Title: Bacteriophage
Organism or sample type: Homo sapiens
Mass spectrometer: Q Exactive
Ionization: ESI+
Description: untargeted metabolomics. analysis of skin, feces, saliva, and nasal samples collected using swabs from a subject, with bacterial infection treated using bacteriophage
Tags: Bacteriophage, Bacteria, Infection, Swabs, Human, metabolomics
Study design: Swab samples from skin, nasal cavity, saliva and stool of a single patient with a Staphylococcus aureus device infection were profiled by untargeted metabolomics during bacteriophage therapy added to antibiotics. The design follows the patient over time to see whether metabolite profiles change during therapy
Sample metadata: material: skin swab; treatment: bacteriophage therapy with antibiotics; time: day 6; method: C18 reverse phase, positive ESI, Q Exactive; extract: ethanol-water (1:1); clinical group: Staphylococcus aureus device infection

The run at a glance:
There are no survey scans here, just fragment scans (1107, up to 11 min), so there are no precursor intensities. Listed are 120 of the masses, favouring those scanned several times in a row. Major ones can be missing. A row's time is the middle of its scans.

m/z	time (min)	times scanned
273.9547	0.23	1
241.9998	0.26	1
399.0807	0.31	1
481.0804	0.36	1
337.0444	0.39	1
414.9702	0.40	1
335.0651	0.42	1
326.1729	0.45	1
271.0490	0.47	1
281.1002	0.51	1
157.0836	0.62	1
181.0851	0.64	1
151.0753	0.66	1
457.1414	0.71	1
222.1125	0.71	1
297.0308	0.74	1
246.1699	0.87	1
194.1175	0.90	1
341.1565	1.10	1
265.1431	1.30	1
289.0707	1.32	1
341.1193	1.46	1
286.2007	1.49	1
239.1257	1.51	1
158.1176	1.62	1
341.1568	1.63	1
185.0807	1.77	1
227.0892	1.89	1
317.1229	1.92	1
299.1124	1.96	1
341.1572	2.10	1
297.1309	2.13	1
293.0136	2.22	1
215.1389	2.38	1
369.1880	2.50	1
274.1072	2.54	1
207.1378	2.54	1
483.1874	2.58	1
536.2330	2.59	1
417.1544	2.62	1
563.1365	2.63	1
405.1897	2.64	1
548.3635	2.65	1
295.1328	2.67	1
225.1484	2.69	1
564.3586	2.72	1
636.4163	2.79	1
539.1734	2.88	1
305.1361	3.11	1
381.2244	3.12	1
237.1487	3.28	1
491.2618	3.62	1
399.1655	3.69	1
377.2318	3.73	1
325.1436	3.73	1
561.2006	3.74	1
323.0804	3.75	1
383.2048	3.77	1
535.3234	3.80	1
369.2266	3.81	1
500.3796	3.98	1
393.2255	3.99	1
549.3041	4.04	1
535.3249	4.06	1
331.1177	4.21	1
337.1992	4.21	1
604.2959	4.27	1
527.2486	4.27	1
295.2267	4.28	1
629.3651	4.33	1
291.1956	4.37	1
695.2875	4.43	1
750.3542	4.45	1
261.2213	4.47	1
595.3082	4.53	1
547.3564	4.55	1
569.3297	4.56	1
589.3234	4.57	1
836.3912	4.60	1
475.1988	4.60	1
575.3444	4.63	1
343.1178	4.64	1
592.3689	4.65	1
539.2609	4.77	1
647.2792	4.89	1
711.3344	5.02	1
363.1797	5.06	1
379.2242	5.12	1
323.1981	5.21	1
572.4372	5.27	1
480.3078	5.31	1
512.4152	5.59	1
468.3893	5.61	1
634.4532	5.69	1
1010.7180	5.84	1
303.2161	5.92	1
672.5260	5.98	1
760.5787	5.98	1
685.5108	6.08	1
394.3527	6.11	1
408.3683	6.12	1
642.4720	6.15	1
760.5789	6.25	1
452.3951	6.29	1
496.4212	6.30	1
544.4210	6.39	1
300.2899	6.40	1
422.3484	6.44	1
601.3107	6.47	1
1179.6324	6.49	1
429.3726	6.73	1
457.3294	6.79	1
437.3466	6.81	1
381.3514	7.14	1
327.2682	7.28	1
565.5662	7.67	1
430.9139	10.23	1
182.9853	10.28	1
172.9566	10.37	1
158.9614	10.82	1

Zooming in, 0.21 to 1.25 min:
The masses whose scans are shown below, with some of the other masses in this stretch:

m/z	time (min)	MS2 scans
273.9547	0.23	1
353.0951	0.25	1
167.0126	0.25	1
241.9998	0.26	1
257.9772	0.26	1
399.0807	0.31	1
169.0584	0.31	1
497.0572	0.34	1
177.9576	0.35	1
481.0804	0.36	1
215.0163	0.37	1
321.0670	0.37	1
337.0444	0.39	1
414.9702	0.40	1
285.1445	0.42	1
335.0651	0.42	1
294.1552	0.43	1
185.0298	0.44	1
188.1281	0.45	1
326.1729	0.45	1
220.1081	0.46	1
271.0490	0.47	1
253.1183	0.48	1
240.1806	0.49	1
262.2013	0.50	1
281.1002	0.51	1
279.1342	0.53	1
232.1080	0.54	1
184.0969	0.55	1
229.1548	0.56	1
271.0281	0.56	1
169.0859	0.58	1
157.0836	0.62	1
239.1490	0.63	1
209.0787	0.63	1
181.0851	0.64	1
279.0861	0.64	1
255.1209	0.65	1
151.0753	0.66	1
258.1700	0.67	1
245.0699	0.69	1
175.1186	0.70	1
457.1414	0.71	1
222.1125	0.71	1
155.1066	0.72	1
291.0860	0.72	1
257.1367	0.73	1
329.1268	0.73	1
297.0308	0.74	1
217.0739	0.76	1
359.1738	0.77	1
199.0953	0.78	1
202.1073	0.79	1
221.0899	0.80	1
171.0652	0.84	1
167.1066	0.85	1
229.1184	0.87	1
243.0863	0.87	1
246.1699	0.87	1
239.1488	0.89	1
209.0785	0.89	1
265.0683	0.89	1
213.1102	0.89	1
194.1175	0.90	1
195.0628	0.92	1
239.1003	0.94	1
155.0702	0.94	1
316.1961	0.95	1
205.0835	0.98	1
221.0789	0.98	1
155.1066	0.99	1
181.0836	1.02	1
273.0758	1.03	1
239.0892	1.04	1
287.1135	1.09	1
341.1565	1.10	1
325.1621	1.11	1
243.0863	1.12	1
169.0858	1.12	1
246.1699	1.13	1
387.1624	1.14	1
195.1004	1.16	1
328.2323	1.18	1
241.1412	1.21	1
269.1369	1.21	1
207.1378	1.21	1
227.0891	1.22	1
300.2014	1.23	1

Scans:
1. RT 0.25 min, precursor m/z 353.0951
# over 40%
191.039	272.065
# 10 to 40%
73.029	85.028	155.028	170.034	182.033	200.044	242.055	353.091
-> By mass alone: 85.028 C4H5O2+, 73.029 C3H5O2+. No confident formula. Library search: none.

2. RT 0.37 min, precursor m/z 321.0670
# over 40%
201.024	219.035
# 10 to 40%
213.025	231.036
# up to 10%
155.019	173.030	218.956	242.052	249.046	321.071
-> Candidate ion formulas, none certain: C9H13N4O9+, score 0.09. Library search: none.

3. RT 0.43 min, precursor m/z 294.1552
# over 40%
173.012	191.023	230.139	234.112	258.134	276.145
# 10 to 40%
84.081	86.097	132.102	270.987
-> C12H24NO7+; most likely C12H23NO7 as [M+H]+. No structure assigned.
Peaks:
  84.081: C5H10N+
  86.097: C5H12N+
  132.102: C6H14NO2+
  230.139: C11H20NO4+ (loss of CH2O2 + H2O)
  258.134: C12H20NO5+ (loss of 2 H2O)
  276.145: C12H22NO6+ (loss of H2O)

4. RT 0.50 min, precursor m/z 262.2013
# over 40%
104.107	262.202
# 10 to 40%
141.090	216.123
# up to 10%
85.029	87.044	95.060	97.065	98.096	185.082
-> Tentative composition C13H28NO4+.
Peaks:
  85.029: C4H5O2+
  87.044: C4H7O2+
  97.065: C6H9O+
  98.096: C6H12N+
  104.107: C5H14NO+
  141.090: C8H13O2+
  262.202: C13H28NO4+ precursor

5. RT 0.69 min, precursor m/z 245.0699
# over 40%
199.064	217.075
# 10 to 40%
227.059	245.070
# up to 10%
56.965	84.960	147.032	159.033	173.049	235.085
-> Likely metal adduct ion.

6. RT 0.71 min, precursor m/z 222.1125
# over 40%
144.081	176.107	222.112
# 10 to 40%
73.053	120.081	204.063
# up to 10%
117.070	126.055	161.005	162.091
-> C12H16NO3+; most likely C12H15NO3 as [M+H]+. No structure assigned.
Peaks:
  117.070: C9H9+
  120.081: C8H10N+
  126.055: C6H8NO2+ (loss of C6H8O)
  144.081: C10H10N+ (loss of C2H6O3)
  162.091: C10H12NO+ (loss of C2H4O2)
  176.107: C11H14NO+ (loss of CH2O2)
  222.112: C12H16NO3+ precursor
Candidates for C12H15NO3 [M+H]+, with the chance of each:
  11% 2-(2-oxopropylamino)-3-phenylpropanoic acid, CC(=O)CNC(Cc1ccccc1)C(=O)O
  89% something else

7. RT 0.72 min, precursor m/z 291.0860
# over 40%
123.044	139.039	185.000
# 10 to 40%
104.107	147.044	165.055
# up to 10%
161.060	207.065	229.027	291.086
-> [M+H]+ of C15H14O6, probably epicatechin, Oc1cc(O)c2c(c1)OC(c1ccc(O)c(O)c1)C(O)C2. Likely class: Flavonoids.
Peaks:
  123.044: C7H7O2+
  139.039: C7H7O3+
  147.044: C9H7O2+
  161.060: C10H9O2+
  165.055: C9H9O3+
  207.065: C11H11O4+ (loss of C4H4O2)
  291.086: C15H15O6+ precursor
Candidates for C15H14O6 [M+H]+, with the chance of each:
  80% epicatechin, Oc1cc(O)c2c(c1)OC(c1ccc(O)c(O)c1)C(O)C2
  20% something else

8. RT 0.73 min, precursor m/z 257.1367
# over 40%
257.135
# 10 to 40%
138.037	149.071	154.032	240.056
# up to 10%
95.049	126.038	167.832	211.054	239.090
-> Tentative composition C11H22NaO5+. A better scan would help confirm this.

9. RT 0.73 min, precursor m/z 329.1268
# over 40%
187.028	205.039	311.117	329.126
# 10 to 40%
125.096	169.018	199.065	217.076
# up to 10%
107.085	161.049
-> Mass differences fit H2O to 311.117. By mass alone: 125.096 C8H13O+, 107.085 C8H11+. Candidate ion formulas, none certain: C13H21N4O4S+, score 0.37. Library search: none.

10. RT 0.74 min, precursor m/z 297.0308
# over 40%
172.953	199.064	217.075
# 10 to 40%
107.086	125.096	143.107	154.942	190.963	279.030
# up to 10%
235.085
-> Mass differences fit SO3 to 217.075. No confident formula. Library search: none.

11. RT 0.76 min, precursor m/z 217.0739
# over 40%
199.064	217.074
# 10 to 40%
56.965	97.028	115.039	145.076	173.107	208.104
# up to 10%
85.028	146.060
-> Mass differences fit H2O to 199.064. By mass alone: 145.076 C9H9N2+, 97.028 C5H5O2+, 85.028 C4H5O2+. Candidate ion formulas, none certain: C9H14ClN2O2+, score 0.10. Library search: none.

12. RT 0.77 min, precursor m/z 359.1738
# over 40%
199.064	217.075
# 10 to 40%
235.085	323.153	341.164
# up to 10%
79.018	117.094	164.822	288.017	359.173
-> Mass differences fit H2O to 341.164, 2 H2O to 323.153. Candidate ion formulas, none certain: C14H33O6P2+, score 0.37. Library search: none.

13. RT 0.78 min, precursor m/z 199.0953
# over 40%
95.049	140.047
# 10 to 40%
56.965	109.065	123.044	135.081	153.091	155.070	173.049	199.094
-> Mass differences fit CH2O2 + H2O to 135.081. By mass alone: 155.070 C8H11O3+, 153.091 C9H13O2+, 135.081 C9H11O+, 123.044 C7H7O2+, 109.065 C7H9O+, 95.049 C6H7O+. No confident formula. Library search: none.

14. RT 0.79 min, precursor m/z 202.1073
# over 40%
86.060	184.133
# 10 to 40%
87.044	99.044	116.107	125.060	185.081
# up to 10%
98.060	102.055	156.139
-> Tentative composition C9H16NO4+. Likely class: Carboxylic acids and derivatives.
Peaks:
  86.060: C4H8NO+
  87.044: C4H7O2+
  98.060: C5H8NO+
  99.044: C5H7O2+
  102.055: C4H8NO2+
  116.107: C6H14NO+ (loss of C3H2O3)
  125.060: C7H9O2+ (loss of C2H7NO2)
  185.081: C9H13O4+ (loss of NH3)

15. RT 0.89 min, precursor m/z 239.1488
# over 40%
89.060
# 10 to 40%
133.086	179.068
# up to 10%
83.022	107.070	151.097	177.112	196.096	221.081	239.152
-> [M+H]+ of C10H22O6, probably pentaethylene glycol, OCCOCCOCCOCCOCCO. Likely class: Organooxygen compounds.
Peaks:
  89.060: C4H9O2+
  133.086: C6H13O3+
  239.152: C10H23O6+ precursor
Candidates for C10H22O6 [M+H]+, with the chance of each:
  88% pentaethylene glycol, OCCOCCOCCOCCOCCO
  12% something else

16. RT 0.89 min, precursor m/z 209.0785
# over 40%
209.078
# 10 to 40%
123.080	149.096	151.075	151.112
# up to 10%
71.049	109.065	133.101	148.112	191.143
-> Tentative composition C9H14NaO4+.
Peaks:
  71.049: C4H7O+
  109.065: C7H9O+
  123.080: C8H11O+ (loss of CH3NaO3)
  151.075: C9H11O2+
  209.078: C9H14NaO4+ precursor

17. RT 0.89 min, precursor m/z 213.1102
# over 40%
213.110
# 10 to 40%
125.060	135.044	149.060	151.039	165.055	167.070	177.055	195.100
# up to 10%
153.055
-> Tentative composition C9H18NaO4+. The call may need more than this one scan.

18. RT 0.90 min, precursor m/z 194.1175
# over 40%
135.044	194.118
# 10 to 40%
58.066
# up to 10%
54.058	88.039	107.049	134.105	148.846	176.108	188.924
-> C11H16NO2+; most likely C11H16NO2 as [M]+. No structure assigned.
Peaks:
  58.066: C3H8N+
  107.049: C7H7O+ (loss of C4H9NO)
  135.044: C8H7O2+ (loss of C3H9N)
  194.118: C11H16NO2+ precursor
Candidates for C11H16NO2 [M]+, with the chance of each:
  51% (4-carboxyphenyl)methyl-trimethylazanium, C[N+](C)(C)Cc1ccc(C(=O)O)cc1
  6% (3-carboxyphenyl)methyl-trimethylazanium, C[N+](C)(C)Cc1cccc(C(=O)O)c1
  43% something else

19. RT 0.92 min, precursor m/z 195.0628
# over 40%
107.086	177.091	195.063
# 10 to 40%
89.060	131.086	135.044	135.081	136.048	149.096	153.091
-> By mass alone: 89.060 C4H9O2+. Commonly read as 89.060 (polyethylene glycol unit), though other structures fit. No confident formula. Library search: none.

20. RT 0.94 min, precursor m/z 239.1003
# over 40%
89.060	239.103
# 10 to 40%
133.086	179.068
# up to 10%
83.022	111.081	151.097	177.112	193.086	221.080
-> By mass alone: 133.086 C6H13O3+, 89.060 C4H9O2+. Commonly read as 133.086 (polyethylene glycol unit), 89.060 (polyethylene glycol unit), though other structures fit. No confident formula. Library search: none.

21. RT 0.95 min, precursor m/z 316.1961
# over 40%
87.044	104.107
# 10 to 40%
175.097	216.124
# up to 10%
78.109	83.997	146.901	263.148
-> Tentative composition C12H30NO8+. This ion alone may not settle the call.
Peaks:
  87.044: C4H7O2+
  216.124: C10H18NO4+
  263.148: C12H23O6+ (loss of 2 H2O + NH3)

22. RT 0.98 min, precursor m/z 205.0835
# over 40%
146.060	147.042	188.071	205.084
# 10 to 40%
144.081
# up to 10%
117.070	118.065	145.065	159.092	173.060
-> Tentative composition C10H14NaO3+. A better scan would help confirm this.

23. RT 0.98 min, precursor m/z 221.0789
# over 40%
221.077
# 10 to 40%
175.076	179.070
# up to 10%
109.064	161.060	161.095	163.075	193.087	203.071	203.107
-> No confident formula. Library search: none.

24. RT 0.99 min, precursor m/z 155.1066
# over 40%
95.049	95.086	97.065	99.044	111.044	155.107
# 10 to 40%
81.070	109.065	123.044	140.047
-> C9H15O2+; most likely C9H14O2 as [M+H]+. No structure assigned.
Peaks:
  81.070: C6H9+ (loss of C3H6O2)
  95.049: C6H7O+ (loss of C3H8O)
  95.086: C7H11+ (loss of C2H4O2)
  97.065: C6H9O+ (loss of C3H6O)
  99.044: C5H7O2+ (loss of C4H8)
  109.065: C7H9O+ (loss of C2H6O)
  111.044: C6H7O2+ (loss of C3H8)
  155.107: C9H15O2+ precursor

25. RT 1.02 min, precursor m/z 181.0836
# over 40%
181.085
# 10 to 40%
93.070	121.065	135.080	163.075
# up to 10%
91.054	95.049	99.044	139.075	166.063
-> Tentative composition C8H14NaO3+. The call may need more than this one scan.
Peaks:
  91.054: C7H7+
  93.070: C7H9+
  95.049: C6H7O+
  99.044: C5H7O2+ (loss of C3H7NaO)
  121.065: C8H9O+
  139.075: C8H11O2+
  181.085: C8H14NaO3+ precursor

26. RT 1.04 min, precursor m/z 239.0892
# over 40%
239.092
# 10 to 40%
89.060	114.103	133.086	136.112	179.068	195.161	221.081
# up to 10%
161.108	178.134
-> Mass differences fit C2H4O2 to 179.068. By mass alone: 133.086 C6H13O3+, 114.103 C5H12N3+, 89.060 C4H9O2+. Commonly read as 133.086 (polyethylene glycol unit), 89.060 (polyethylene glycol unit), though other structures fit. No confident formula. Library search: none.

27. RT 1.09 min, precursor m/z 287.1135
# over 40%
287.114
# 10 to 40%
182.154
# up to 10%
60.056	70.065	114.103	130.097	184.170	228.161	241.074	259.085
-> By mass alone: 130.097 C5H12N3O+, 114.103 C5H12N3+, 70.065 C4H8N+. Commonly read as 70.065 (proline immonium), though other structures fit. No confident formula. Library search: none.

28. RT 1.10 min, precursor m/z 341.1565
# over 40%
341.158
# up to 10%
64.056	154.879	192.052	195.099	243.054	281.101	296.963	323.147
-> Tentative composition C15H26NaO7+.

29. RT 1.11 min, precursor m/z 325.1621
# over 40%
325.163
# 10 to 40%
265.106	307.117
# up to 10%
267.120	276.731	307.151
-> Composition C15H26NaO6+; not identified further.
Peaks:
  265.106: C12H18NaO5+ (loss of C3H8O)
  267.120: C12H20NaO5+ (loss of C3H6O)
  307.151: C15H24NaO5+ (loss of H2O)
  325.163: C15H26NaO6+ precursor
Candidates for C15H26O6 [M+Na]+, with the chance of each:
  37% CC(=O)CC1OCC(O)C(O)C1CC1OC1C(C)C(C)O
  12% CC(=O)CC1OCC(CC2OC2C(C)C(C)O)C(O)C1O
  51% something else

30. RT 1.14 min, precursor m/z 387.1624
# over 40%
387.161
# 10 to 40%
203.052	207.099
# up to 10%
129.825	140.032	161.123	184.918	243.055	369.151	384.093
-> Composition C16H28NaO9+; not identified further. A better scan would help confirm this.
Peaks:
  203.052: C6H12NaO6+
  207.099: C10H16NaO3+
  369.151: C16H26NaO8+ (loss of H2O)
  387.161: C16H28NaO9+ precursor

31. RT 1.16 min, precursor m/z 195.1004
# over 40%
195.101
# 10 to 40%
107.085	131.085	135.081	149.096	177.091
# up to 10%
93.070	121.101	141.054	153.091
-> C11H15O3+; most likely C11H14O3 as [M+H]+. No structure assigned.
Peaks:
  93.070: C7H9+
  107.085: C8H11+ (loss of C3H4O3)
  121.101: C9H13+ (loss of C2H2O3)
  131.085: C10H11+ (loss of CH2O2 + H2O)
  135.081: C9H11O+ (loss of C2H4O2)
  141.054: C7H9O3+ (loss of C4H6)
  149.096: C10H13O+ (loss of CH2O2)
  153.091: C9H13O2+ (loss of C2H2O)
  177.091: C11H13O2+ (loss of H2O)
  195.101: C11H15O3+ precursor
Candidates for C11H14O3 [M+H]+, with the chance of each:
  18% Galiellalactone, CC1C=C2C(=O)OC3CCC(C1)C23O
  6% Dehydrololiolide, (R)-, CC1(C)CC(=O)CC2(C)OC(=O)C=C12
  4% 4a,5-dimethyl-4,5,6,7-tetrahydroisochromene-1,3-dione, CC1CCC=C2C(=O)OC(=O)CC21C
  3% 8-methyl-2-oxatricyclo[6.3.0.01,5]undecane-3,9-dione, CC12CCC3CC(=O)OC31CCC2=O
  69% something else

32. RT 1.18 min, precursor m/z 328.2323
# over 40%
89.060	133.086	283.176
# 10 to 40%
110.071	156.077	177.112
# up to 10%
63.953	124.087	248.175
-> [M+NH4]+ of C14H30O7; best candidate, uncertain: CCOCCOCCOCCOCCOCCOCCO. Likely class: Organooxygen compounds.
Peaks:
  89.060: C4H9O2+
  133.086: C6H13O3+
  177.112: C8H17O4+
  283.176: C12H27O7+ (loss of C2H7N)
Candidates for C14H30O7 [M+NH4]+, with the chance of each:
  61% CCOCCOCCOCCOCCOCCOCCO
  39% something else

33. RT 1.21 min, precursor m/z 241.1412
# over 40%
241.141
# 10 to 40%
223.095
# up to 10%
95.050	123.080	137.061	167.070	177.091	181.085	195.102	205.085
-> No confident formula. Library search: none.

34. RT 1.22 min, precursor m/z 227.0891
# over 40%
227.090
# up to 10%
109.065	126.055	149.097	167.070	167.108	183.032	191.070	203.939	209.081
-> Tentative composition C9H16NaO5+. A better scan would help confirm this.

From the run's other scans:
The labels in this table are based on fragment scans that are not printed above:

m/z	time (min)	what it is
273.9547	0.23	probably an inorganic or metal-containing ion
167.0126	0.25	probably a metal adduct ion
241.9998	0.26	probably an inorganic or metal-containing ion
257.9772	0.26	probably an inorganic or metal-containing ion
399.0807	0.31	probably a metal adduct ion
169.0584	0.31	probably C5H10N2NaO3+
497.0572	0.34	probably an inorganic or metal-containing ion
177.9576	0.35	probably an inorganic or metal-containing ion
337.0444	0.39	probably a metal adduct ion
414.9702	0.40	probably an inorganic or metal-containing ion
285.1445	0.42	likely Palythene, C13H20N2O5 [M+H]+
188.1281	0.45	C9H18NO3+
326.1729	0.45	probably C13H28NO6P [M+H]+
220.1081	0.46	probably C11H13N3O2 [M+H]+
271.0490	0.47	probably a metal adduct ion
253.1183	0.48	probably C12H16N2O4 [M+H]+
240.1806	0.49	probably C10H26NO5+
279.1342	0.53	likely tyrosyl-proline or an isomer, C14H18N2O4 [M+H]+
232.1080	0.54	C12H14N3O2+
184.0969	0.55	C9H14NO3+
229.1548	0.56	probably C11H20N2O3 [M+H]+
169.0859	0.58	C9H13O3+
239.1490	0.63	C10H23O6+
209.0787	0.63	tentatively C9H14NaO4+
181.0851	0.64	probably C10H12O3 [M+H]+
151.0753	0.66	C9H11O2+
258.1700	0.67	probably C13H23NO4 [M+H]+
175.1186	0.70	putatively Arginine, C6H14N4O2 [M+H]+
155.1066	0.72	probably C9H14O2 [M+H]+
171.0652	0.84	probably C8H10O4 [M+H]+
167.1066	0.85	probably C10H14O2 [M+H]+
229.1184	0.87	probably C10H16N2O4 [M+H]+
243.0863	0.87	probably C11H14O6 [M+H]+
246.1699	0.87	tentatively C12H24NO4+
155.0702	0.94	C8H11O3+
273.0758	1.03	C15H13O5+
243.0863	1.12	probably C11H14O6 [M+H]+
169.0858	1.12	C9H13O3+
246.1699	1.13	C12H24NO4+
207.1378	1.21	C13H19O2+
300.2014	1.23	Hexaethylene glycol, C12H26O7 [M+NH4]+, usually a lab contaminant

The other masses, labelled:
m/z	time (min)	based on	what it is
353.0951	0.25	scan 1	unlabelled
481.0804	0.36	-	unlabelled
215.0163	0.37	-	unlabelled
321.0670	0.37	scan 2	unlabelled
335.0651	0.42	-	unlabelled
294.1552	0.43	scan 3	probably C12H23NO7 [M+H]+
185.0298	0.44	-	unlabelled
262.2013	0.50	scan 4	tentatively C13H28NO4+
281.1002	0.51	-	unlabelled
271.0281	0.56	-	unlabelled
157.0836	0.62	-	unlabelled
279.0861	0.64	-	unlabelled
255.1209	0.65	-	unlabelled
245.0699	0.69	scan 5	probably a metal adduct ion
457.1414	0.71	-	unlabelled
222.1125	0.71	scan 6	probably C12H15NO3 [M+H]+
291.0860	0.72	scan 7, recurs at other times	likely epicatechin, C15H14O6 [M+H]+ (perhaps background, or a peak's tail)
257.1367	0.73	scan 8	tentatively C11H22NaO5+
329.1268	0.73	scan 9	unlabelled
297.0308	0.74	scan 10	unlabelled
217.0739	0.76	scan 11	unlabelled
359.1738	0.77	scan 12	unlabelled
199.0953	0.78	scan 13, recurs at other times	unlabelled (perhaps background, or a peak's tail)
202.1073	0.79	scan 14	tentatively C9H16NO4+
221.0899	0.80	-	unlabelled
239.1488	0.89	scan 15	likely pentaethylene glycol, C10H22O6 [M+H]+, usually a lab contaminant
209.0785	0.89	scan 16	tentatively C9H14NaO4+
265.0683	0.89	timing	probably [M+Na]+ of the molecule that gives 243.0863 (C11H14O6)
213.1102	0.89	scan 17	tentatively C9H18NaO4+
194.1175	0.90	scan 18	probably C11H16NO2 [M]+
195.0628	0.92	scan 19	unlabelled
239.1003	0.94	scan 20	unlabelled
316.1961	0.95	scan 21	tentatively C12H30NO8+
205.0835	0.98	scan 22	tentatively C10H14NaO3+
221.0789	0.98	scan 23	unlabelled
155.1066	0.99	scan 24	probably C9H14O2 [M+H]+
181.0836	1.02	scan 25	tentatively C8H14NaO3+
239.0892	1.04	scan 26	unlabelled
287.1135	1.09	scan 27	unlabelled
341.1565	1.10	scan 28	tentatively C15H26NaO7+
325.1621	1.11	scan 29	C15H26NaO6+
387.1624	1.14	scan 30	probably C16H28NaO9+
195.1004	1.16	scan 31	probably C11H14O3 [M+H]+
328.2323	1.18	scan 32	tentatively CCOCCOCCOCCOCCOCCOCCO, C14H30O7 [M+NH4]+, usually a lab contaminant
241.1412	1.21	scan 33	unlabelled
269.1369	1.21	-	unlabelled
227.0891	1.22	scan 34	tentatively C9H16NaO5+

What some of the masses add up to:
- At 0.87 min, 2 masses probably come from one molecule, C11H14O6: 243.0863 [M+H]+ and 265.0683 [M+Na]+.